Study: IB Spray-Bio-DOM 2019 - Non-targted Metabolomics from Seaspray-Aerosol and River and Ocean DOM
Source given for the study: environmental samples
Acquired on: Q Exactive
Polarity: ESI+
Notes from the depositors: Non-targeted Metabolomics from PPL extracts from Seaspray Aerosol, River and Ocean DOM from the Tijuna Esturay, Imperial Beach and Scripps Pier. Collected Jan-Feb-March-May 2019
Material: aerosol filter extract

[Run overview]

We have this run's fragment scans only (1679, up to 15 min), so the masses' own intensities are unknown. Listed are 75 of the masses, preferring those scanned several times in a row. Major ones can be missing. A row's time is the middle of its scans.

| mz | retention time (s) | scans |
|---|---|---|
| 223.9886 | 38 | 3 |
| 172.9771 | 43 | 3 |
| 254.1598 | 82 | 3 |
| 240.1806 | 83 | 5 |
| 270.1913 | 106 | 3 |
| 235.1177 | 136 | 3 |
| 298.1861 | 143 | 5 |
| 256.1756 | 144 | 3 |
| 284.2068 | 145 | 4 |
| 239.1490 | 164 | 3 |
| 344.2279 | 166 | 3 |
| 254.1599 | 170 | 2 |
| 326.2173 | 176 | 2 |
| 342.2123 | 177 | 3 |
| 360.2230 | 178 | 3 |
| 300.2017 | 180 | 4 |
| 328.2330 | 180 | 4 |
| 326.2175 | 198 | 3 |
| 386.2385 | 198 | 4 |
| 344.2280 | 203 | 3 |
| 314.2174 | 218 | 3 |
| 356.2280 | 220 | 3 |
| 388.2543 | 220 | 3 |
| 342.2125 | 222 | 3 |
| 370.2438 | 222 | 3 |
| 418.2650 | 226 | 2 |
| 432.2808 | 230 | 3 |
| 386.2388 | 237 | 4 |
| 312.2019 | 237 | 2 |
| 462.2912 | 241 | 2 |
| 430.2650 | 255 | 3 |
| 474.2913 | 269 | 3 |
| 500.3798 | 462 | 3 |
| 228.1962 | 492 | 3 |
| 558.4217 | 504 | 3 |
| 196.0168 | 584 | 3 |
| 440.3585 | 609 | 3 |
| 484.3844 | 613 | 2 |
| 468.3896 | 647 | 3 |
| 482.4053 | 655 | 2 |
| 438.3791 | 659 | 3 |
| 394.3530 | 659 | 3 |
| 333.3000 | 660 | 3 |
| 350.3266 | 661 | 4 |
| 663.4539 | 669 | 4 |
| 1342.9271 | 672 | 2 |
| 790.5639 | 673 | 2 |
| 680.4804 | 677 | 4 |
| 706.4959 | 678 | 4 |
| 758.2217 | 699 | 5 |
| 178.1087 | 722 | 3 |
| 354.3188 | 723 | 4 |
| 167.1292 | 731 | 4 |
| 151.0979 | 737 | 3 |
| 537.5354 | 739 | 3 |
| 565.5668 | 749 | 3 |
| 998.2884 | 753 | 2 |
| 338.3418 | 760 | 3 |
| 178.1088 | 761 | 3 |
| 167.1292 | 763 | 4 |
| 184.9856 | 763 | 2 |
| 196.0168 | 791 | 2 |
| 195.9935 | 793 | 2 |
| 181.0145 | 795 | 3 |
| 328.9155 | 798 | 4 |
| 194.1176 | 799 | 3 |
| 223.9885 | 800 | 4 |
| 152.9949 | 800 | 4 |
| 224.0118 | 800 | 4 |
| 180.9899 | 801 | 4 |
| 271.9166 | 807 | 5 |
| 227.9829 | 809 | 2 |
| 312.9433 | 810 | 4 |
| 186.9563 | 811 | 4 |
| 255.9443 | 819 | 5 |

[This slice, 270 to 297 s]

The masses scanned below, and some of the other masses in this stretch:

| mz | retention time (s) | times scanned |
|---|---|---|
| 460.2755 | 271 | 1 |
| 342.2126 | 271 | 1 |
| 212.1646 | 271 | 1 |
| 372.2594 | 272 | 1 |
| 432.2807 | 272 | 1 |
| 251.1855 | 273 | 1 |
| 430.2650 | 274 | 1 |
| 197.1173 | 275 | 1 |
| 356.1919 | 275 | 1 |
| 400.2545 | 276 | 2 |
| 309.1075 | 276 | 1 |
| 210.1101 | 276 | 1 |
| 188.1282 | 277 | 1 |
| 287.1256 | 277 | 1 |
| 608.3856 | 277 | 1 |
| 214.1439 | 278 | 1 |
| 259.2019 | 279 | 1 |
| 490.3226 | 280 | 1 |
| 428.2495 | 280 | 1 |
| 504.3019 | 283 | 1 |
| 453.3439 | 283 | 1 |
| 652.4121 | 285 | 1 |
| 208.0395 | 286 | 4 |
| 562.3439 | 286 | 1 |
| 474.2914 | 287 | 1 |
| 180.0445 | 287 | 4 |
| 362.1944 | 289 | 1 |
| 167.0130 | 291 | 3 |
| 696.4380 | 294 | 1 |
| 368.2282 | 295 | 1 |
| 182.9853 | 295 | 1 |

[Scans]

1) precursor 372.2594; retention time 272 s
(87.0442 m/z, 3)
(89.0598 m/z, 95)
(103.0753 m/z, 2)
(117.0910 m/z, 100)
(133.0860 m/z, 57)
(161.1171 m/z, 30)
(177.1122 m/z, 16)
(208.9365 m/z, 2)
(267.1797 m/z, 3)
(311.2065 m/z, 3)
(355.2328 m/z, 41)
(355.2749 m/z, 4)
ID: [M+NH4]+ of C16H34O8, probably CCOCCOCCOCCOCCOCCOCCOCCO. Confidence 0.71. Likely class: Organooxygen compounds.
Candidates for C16H34O8 [M+NH4]+, with the chance of each:
  CCOCCOCCOCCOCCOCCOCCOCCO: 71%
  not listed: 29%
Annotated peaks:
  355.2328 C16H35O8+
  177.1122 C8H17O4+
  161.1171 C8H17O3+ from *CCOCCOCCOCC
  133.0860 C6H13O3+
  117.0910 C6H13O2+ from *CCOCCOCC
  89.0598 C4H9O2+

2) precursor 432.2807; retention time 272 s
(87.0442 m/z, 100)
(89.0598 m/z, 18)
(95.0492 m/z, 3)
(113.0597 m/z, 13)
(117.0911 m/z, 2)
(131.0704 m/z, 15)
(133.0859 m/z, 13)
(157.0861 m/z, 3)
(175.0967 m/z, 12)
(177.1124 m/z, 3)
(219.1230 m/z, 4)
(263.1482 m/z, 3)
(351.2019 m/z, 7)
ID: [M+NH4]+ of C18H38O10, probably Nonaethylene glycol, OCCOCCOCCOCCOCCOCCOCCOCCOCCO. Confidence 0.79. Likely class: Organooxygen compounds.
Candidates for C18H38O10 [M+NH4]+, with the chance of each:
  Nonaethylene glycol, OCCOCCOCCOCCOCCOCCOCCOCCOCCO: 79%
  not listed: 21%
Annotated peaks:
  351.2019 C16H31O8+
  175.0967 C8H15O4+
  133.0859 C6H13O3+ from *CCOCCOCCO
  131.0704 C6H11O3+
  113.0597 C6H9O2+
  89.0598 C4H9O2+ from *CCOCCO
  87.0442 C4H7O2+

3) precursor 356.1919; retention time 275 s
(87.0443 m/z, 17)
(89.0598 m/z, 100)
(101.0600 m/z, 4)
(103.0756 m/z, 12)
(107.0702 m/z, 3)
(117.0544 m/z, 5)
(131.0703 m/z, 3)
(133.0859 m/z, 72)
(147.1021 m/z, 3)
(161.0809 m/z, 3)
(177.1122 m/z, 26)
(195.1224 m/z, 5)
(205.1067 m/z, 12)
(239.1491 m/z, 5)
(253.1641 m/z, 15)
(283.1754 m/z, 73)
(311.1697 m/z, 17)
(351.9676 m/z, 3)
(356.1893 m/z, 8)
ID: Ion formula probably C14H30NO9+. This scan alone may not settle the call. Confidence 0.69.
Candidates for C14H26O9 [M+NH4]+, with the chance of each:
  O=C(O)CCOCCOCCOCCOCCOCCC(=O)O: 10%
  not listed: 90%
Annotated peaks:
  356.1893 C14H30NO9+ (precursor)
  311.1697 C13H27O8+
  283.1754 C12H27O7+
  253.1641 C11H25O6+
  239.1491 C10H23O6+
  205.1067 C9H17O5+
  195.1224 C8H19O5+
  177.1122 C8H17O4+
  133.0859 C6H13O3+
  117.0544 C5H9O3+
  103.0756 C5H11O2+
  89.0598 C4H9O2+
  87.0443 C4H7O2+

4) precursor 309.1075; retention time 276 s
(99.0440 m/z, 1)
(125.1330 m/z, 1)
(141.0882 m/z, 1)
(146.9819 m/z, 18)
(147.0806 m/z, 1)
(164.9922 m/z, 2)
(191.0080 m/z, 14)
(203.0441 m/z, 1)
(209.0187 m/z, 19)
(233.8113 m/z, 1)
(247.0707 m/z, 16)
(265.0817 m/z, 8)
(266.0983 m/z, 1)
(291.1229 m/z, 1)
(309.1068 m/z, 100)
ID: Ion C10H23NaO7P+, likely [M+Na]+ of C10H23O7P; structure open. Confidence 0.96.
Annotated peaks:
  309.1068 C10H23NaO7P+ (precursor)
  265.0817 C8H19NaO6P+
  247.0707 C8H17NaO5P+
  209.0187 C4H11NaO6P+
  191.0080 C4H9NaO5P+
  164.9922 C2H7NaO5P+
  146.9819 C2H5NaO4P+
  141.0882 C6H14NaO2+
  99.0440 C5H7O2+

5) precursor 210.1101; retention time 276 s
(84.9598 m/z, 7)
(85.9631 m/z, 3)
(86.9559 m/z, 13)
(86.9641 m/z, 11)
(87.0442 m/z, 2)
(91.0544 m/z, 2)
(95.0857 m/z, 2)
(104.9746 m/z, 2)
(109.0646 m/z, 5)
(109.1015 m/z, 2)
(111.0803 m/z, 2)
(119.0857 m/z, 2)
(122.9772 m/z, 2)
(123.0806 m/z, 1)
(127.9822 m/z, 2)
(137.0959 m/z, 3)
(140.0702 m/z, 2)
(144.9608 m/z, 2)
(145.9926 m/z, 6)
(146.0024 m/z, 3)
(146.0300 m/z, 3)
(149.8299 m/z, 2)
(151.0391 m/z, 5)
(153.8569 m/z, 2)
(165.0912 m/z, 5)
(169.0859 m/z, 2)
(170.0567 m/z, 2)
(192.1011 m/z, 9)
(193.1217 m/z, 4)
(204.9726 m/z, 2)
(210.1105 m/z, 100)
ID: Ion formula C9H17NNaO3+; adduct and structure open. This ion alone may not settle the call.

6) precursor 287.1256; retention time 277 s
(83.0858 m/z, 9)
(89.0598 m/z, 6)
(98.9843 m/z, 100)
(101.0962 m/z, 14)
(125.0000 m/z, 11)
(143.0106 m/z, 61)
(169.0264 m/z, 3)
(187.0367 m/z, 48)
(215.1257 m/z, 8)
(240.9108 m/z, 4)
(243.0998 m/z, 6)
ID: Appears at about the same time as scan 4, and together they fit one molecule, C10H23O7P, as [M+Na]+ there and [M+H]+ here. That would make the ion C10H24O7P+.
Candidates for C10H23O7P [M+H]+, with the chance of each:
  O=P(OCCO)(OCCO)OCCCCCCO (in silico): 6%
  CCCCOCCOP(=O)(OCCO)OCCO (in silico): 5%
  not listed: 89%
Annotated peaks:
  243.0998 C8H20O6P+
  187.0367 C4H12O6P+
  143.0106 C2H8O5P+
  125.0000 C2H6O4P+
  101.0962 C6H13O+
  98.9843 H4O4P+
  89.0598 C4H9O2+
  83.0858 C6H11+

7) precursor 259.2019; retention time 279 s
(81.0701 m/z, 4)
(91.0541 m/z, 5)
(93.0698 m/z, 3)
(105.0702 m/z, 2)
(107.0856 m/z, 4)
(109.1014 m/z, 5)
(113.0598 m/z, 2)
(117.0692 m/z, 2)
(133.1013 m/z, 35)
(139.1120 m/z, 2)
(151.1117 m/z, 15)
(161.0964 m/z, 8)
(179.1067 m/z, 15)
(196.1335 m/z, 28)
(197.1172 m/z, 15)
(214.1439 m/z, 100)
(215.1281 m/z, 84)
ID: Ion formula probably C13H27N2O3+. This ion alone may not settle the call. Confidence 0.68.
Annotated peaks:
  214.1439 C11H20NO3+
  196.1335 C11H18NO2+
  151.1117 C10H15O+
  133.1013 C10H13+
  109.1014 C8H13+
  91.0541 C7H7+

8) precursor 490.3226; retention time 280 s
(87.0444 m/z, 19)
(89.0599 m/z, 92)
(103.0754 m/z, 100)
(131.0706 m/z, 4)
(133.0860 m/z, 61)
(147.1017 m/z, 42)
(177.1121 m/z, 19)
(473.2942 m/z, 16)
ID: [M+NH4]+ of C21H44O11, probably COCCOCCOCCOCCOCCOCCOCCOCCOCCOCCO. Confidence 0.75. Likely class: Organooxygen compounds.
Candidates for C21H44O11 [M+NH4]+, with the chance of each:
  COCCOCCOCCOCCOCCOCCOCCOCCOCCOCCO: 75%
  not listed: 25%
Annotated peaks:
  177.1121 C8H17O4+
  147.1017 C7H15O3+ from *CCOCCOCCOC
  133.0860 C6H13O3+
  103.0754 C5H11O2+ from *CCOCCOC
  89.0599 C4H9O2+
  87.0444 C4H7O2+

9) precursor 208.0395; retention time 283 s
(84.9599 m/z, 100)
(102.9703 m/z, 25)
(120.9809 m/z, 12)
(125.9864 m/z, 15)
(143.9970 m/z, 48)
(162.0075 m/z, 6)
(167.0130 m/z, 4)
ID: Probably not a sample metabolite as such: calcium adduct ion, CaC7H10N3O2+. Confidence 0.80.

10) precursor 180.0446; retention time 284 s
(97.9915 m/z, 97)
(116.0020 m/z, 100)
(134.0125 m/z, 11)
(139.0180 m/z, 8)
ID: Probably not a sample metabolite as such: calcium adduct ion, CaC6H10N3O+. Confidence 0.90.

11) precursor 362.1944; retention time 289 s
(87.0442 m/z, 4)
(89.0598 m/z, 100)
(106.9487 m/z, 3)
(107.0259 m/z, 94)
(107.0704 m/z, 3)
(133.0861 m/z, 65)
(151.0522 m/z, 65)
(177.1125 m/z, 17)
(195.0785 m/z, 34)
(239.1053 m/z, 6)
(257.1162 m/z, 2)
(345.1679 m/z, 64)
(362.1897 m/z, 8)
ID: [M+NH4]+ of C14H29ClO7; best candidate, uncertain: OCCOCCOCCOCCOCCOCCOCCCl. Confidence 0.63. Likely class: Organooxygen compounds.
Candidates for C14H29ClO7 [M+NH4]+, with the chance of each:
  OCCOCCOCCOCCOCCOCCOCCCl: 63%
  not listed: 37%
Annotated peaks:
  345.1679 C14H30ClO7+
  195.0785 C8H16ClO3+
  177.1125 C8H17O4+
  151.0522 C6H12ClO2+
  133.0861 C6H13O3+
  107.0259 C4H8ClO+
  89.0598 C4H9O2+
  87.0442 C4H7O2+

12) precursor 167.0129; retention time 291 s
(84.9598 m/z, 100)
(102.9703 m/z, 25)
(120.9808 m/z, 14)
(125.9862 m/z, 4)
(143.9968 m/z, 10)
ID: Reads as inorganic or metal-containing ion. Confidence 0.80.

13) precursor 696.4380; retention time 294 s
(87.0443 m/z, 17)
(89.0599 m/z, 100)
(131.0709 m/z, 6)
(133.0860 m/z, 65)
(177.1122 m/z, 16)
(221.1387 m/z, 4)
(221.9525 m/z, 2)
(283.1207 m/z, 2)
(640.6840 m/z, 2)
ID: [M+NH4]+ of C30H62O16, probably HO-PEG15-OH, OCCOCCOCCOCCOCCOCCOCCOCCOCCOCCOCCOCCOCCOCCOCCO. Confidence 0.89. Likely class: Organooxygen compounds.
Candidates for C30H62O16 [M+NH4]+, with the chance of each:
  HO-PEG15-OH, OCCOCCOCCOCCOCCOCCOCCOCCOCCOCCOCCOCCOCCOCCOCCO: 89%
  not listed: 11%
Annotated peaks:
  177.1122 C8H17O4+ from *CCOCCOCCOCCO
  133.0860 C6H13O3+ from *CCOCCOCCO
  131.0709 C6H11O3+
  89.0599 C4H9O2+ from *CCOCCO
  87.0443 C4H7O2+

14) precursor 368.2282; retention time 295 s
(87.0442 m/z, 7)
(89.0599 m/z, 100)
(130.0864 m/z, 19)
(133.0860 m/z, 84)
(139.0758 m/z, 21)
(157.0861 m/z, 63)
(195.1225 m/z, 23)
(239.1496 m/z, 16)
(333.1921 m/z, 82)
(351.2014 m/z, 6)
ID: Ion formula probably C16H34NO8+. Confidence 0.73.
Annotated peaks:
  351.2014 C16H31O8+
  239.1496 C10H23O6+
  195.1225 C8H19O5+
  157.0861 C8H13O3+
  139.0758 C8H11O2+
  133.0860 C6H13O3+
  130.0864 C6H12NO2+
  89.0599 C4H9O2+
  87.0442 C4H7O2+

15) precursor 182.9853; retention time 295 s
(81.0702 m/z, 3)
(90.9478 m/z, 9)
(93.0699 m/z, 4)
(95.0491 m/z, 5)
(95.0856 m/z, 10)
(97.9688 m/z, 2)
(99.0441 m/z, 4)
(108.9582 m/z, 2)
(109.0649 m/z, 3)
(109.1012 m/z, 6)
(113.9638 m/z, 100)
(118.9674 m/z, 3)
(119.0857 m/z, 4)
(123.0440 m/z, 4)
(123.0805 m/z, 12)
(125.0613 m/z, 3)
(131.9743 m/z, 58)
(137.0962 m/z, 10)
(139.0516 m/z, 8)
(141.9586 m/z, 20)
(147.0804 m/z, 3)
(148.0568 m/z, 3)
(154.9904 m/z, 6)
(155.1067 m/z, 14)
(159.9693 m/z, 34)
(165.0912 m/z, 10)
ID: Reads as inorganic or metal-containing ion. This scan alone may not settle the call. Confidence 0.78.

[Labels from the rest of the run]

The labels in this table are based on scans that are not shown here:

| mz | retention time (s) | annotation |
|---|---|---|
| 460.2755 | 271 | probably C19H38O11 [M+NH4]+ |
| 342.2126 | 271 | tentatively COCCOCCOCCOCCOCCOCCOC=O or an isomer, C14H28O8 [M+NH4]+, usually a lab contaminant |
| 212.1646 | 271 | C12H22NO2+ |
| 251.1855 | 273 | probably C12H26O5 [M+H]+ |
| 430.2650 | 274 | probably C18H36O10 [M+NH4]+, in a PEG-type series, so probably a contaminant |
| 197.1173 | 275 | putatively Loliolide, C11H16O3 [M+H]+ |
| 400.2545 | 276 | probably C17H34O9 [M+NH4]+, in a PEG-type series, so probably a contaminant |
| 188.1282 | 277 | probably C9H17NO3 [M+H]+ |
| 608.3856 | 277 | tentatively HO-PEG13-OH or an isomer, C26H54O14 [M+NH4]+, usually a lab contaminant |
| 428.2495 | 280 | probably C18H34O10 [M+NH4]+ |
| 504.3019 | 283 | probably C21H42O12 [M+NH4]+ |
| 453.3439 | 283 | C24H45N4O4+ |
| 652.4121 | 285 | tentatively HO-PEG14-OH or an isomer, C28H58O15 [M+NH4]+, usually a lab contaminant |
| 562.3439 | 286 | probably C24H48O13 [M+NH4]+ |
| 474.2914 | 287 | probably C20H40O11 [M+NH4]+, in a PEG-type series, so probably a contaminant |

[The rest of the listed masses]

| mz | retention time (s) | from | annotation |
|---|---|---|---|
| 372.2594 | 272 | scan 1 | likely CCOCCOCCOCCOCCOCCOCCOCCO, C16H34O8 [M+NH4]+, usually a lab contaminant |
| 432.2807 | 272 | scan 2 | likely Nonaethylene glycol, C18H38O10 [M+NH4]+, usually a lab contaminant |
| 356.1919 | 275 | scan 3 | tentatively C14H30NO9+, in a PEG-type series, so probably a contaminant |
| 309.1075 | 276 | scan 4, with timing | probably [M+Na]+ of the molecule that gives 287.1256 (C10H23O7P) |
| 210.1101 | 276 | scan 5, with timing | probably [M+Na]+ of the molecule that gives 188.1282 (C9H17NO3) |
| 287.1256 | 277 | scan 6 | probably C10H23O7P [M+H]+ |
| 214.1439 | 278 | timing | probably [M+NH4]+ of the molecule that gives 197.1173 (putatively Loliolide) |
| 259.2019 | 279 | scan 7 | tentatively C13H27N2O3+ |
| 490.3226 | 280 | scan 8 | likely COCCOCCOCCOCCOCCOCCOCCOCCOCCOCCO, C21H44O11 [M+NH4]+, usually a lab contaminant |
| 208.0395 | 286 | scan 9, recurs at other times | probably a calcium adduct ion (perhaps background, or a peak's tail) |
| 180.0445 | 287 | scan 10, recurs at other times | probably a calcium adduct ion (perhaps background, or a peak's tail) |
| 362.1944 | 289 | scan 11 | tentatively OCCOCCOCCOCCOCCOCCOCCCl, C14H29ClO7 [M+NH4]+, usually a lab contaminant |
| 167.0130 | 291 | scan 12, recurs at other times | probably an inorganic or metal-containing ion (perhaps background, or a peak's tail) |
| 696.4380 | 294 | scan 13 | likely HO-PEG15-OH, C30H62O16 [M+NH4]+, usually a lab contaminant |
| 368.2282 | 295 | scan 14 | tentatively C16H34NO8+ |
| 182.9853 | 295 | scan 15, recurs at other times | probably an inorganic or metal-containing ion (perhaps background, or a peak's tail) |

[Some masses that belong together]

- At 275 s, 2 masses probably come from one molecule, putatively Loliolide (C11H16O3): 197.1173 [M+H]+ and 214.1439 [M+NH4]+.
- At 277 s, 2 masses probably come from one molecule, C9H17NO3: 188.1282 [M+H]+ and 210.1101 [M+Na]+.
- At 277 s, 2 masses probably come from one molecule, C10H23O7P: 287.1256 [M+H]+ and 309.1075 [M+Na]+.